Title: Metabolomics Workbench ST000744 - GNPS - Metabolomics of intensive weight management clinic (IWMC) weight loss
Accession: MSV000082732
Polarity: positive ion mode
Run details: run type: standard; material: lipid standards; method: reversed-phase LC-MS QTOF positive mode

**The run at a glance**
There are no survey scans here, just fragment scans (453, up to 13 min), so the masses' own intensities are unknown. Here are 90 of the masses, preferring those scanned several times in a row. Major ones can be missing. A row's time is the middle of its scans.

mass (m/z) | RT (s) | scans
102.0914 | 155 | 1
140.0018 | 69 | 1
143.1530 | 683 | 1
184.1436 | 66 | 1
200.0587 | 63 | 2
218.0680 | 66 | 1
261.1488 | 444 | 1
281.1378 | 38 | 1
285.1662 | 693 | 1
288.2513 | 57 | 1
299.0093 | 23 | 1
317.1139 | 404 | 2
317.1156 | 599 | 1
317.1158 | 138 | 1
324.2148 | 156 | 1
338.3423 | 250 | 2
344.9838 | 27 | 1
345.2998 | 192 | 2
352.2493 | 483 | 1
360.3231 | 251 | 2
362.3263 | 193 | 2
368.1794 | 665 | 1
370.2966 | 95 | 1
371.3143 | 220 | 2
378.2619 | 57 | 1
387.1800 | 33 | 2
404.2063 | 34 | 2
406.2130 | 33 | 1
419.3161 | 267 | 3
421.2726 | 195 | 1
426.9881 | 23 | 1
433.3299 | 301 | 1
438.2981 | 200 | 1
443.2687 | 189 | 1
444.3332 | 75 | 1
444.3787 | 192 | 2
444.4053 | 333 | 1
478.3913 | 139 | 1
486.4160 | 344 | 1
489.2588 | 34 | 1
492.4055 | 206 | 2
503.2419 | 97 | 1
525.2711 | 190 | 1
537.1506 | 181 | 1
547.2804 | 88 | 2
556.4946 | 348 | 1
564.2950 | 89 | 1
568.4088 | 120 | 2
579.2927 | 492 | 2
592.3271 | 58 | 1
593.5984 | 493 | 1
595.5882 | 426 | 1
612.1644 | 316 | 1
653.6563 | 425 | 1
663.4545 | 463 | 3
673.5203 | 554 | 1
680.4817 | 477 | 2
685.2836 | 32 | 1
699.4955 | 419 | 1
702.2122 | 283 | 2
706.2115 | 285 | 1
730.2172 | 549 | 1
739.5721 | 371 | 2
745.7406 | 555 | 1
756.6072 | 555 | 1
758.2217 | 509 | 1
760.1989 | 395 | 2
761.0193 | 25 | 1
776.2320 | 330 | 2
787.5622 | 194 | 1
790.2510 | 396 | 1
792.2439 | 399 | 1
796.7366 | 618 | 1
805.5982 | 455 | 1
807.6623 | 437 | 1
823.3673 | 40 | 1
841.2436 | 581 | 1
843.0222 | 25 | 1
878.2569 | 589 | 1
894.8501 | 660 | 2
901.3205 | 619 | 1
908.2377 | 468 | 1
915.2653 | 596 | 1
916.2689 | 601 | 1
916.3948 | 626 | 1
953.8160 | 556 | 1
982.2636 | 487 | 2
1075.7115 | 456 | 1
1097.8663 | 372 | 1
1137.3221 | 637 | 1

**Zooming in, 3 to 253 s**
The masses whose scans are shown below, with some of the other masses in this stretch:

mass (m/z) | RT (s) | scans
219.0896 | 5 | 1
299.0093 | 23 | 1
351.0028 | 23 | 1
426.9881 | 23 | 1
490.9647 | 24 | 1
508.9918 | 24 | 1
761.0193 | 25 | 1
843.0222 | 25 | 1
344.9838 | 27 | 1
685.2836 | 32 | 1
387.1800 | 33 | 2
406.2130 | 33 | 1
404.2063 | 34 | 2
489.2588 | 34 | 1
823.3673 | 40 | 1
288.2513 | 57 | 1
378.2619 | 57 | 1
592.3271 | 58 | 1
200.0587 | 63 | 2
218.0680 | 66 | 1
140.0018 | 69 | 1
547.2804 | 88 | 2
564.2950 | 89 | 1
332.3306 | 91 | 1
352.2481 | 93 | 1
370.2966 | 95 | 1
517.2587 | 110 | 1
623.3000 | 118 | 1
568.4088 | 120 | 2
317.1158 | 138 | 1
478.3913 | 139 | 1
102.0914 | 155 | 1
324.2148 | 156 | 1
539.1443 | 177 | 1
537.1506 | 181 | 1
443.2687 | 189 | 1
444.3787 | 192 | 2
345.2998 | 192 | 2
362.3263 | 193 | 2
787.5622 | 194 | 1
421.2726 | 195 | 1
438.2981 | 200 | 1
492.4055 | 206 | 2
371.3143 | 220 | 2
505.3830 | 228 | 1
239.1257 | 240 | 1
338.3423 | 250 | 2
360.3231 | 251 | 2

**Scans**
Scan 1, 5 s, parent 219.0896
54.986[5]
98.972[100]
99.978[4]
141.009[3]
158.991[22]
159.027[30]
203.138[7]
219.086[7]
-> Reads as metal adduct ion. Estimated probability 0.71.

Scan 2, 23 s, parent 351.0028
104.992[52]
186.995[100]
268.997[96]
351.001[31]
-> Likely salt cluster ion: C8H12O8Na5+. Estimated probability 0.88.

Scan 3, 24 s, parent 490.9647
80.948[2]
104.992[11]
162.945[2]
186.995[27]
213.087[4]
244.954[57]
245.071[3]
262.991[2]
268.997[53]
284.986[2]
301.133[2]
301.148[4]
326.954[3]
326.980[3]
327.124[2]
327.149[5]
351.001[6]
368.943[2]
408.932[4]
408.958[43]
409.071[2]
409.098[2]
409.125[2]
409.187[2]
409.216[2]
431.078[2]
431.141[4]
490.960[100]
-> Likely salt cluster ion: C10H15O10ClNa7+. Estimated probability 0.64.

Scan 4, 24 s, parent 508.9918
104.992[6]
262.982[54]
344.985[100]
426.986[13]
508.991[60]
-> Reads as inorganic or metal-containing ion. Estimated probability 0.80.

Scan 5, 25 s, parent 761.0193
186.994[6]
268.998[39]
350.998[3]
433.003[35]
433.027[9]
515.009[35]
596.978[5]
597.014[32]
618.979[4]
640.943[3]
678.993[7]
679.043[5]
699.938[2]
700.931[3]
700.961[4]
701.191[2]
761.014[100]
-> Likely salt cluster ion: C18H27O18Na10+. Estimated probability 0.86.

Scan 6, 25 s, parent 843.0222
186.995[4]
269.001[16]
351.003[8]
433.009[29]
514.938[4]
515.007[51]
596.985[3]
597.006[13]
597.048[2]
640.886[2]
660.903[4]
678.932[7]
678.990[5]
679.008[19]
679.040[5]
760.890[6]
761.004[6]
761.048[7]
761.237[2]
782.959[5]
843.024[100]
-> Likely salt cluster ion: C20H30O20Na11+. Estimated probability 0.83.

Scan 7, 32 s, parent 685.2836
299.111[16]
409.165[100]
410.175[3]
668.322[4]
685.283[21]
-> Ion formula probably C34H46NaO13+. Estimated probability 0.55.

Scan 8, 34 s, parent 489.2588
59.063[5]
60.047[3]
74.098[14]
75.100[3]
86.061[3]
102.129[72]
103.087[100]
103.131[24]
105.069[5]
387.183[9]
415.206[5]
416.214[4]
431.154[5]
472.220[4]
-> Fragments with one fitting formula: 103.087 C4H11N2O+, 102.129 C6H16N+.

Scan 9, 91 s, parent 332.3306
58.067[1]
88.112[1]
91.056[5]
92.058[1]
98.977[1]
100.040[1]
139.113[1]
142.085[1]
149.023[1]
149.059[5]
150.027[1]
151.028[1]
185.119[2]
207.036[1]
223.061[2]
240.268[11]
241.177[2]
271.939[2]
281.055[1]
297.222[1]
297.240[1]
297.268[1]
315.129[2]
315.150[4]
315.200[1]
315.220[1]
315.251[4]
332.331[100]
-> Tentatively Benzyl-dimethyl-tetradecylammonium, CCCCCCCCCCCCCC[N+](C)(C)Cc1ccccc1 or a related isomer (C23H42N, [M]+).

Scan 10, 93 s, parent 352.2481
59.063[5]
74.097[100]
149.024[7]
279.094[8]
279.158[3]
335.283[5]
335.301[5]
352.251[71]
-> Fragments with one fitting formula: 74.097 C4H12N+. Ranked ion formulas (unconfirmed): C20H34NO4+, score 0.55.

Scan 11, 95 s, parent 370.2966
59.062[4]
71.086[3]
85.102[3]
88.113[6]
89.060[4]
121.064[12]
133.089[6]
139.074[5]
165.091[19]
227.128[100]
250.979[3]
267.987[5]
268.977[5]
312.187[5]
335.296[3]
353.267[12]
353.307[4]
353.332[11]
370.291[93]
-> Ranked ion formulas (unconfirmed): C21H40NO4+, score 0.80. Under C21H40NO4+: assigned ions: 353.267 C21H37O4+, 227.128 C12H19O4+, 165.091 C10H13O2+, 121.064 C8H9O+.

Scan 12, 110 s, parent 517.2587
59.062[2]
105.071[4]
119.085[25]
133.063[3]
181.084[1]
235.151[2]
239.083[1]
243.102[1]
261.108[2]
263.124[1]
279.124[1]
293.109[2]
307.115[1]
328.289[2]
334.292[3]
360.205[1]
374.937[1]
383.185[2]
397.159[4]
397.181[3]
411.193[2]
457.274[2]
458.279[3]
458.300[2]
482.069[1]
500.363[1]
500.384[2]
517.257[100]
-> Fragments with one fitting formula: 119.085 C9H11+, 105.071 C8H9+.

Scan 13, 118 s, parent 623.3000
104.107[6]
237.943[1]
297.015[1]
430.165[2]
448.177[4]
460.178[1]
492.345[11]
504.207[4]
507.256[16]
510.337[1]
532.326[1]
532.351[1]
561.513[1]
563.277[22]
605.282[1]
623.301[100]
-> Precursor loses C2H4O2 to 563.277. Fragments with one fitting formula: 104.107 C5H14NO+. Often a marker: 104.107 (choline); isomers are possible.

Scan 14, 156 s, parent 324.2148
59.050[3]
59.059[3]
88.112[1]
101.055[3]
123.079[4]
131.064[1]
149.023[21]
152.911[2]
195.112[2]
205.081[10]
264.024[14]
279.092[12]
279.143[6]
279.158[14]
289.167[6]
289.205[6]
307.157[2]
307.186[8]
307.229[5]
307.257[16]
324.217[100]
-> Ion formula probably C18H30NO4+. A better scan would help confirm this.

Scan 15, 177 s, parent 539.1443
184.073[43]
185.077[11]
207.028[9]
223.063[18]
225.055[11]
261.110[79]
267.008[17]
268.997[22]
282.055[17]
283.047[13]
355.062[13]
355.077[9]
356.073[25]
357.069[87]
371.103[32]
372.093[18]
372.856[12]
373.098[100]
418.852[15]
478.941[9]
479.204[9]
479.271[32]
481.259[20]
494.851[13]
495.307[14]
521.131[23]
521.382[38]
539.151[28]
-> Precursor loses H2O to 521.131. Ranked ion formulas (unconfirmed): C30H23N2O8+, score 0.15.

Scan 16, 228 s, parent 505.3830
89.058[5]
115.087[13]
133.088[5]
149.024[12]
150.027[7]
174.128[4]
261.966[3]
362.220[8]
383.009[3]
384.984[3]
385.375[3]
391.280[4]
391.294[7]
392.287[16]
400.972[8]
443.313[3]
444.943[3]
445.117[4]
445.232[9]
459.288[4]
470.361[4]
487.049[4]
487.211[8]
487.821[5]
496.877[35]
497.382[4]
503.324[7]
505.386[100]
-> Fragments with one fitting formula: 174.128 C12H16N+, 115.087 C5H11N2O+.

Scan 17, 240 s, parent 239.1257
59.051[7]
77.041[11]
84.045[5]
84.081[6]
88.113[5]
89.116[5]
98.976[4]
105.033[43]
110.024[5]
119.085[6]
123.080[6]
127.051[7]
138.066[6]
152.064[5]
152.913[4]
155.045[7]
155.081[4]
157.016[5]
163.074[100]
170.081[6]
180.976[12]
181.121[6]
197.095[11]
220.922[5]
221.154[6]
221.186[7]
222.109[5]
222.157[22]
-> Ion formula probably C11H20NaO4+. This spectrum alone may not be enough to confirm it.

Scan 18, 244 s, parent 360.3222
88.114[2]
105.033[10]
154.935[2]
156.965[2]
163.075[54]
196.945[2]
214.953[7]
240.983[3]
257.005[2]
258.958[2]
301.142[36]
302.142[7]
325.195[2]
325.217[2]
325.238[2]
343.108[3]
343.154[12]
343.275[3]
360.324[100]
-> Ion formula probably C22H43NNaO+. Another ion of the same compound would help confirm this.

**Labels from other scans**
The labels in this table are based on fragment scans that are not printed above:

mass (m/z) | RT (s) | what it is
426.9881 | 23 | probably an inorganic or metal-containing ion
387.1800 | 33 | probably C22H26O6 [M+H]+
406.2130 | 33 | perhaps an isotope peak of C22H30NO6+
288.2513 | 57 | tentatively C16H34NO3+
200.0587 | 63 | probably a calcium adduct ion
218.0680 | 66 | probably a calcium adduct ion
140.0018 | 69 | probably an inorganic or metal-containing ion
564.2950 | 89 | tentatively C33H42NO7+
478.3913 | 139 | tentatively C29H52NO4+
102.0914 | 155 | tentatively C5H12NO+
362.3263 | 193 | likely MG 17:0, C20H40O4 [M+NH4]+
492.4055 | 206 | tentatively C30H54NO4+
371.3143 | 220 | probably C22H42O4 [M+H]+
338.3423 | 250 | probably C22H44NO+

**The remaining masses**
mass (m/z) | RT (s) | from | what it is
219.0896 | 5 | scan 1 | probably a metal adduct ion
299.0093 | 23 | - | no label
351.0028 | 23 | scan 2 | probably a salt cluster ion
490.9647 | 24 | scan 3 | probably a salt cluster ion
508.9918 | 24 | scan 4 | probably an inorganic or metal-containing ion
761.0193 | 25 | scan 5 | probably a salt cluster ion
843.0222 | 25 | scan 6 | probably a salt cluster ion
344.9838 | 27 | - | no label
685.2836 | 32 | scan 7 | tentatively C34H46NaO13+
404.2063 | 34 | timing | probably [M+NH4]+ of the molecule that gives 387.1800 (C22H26O6)
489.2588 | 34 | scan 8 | no label
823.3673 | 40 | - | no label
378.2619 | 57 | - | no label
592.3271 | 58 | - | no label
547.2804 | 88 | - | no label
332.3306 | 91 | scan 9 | tentatively Benzyl-dimethyl-tetradecylammonium or an isomer, C23H42N [M]+, usually a lab contaminant
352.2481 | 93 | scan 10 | no label
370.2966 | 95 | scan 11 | no label
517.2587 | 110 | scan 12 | no label
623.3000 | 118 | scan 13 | no label
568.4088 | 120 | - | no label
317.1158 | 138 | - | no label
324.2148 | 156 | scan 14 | tentatively C18H30NO4+
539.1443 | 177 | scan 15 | no label
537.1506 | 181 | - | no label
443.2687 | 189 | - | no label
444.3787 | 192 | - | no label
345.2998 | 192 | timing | probably [M+H]+ of the molecule that gives 362.3263 (likely MG 17:0)
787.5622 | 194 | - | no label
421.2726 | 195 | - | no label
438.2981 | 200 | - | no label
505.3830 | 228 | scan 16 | no label
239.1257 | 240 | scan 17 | tentatively C11H20NaO4+
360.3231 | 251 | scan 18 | tentatively C22H43NNaO+

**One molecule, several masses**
- At 33 s, 2 masses probably come from one molecule, C22H26O6: 387.1800 [M+H]+ and 404.2063 [M+NH4]+.
- At 193 s, 2 masses probably come from one molecule, likely MG 17:0 (C20H40O4): 362.3263 [M+NH4]+ and 345.2998 [M+H]+.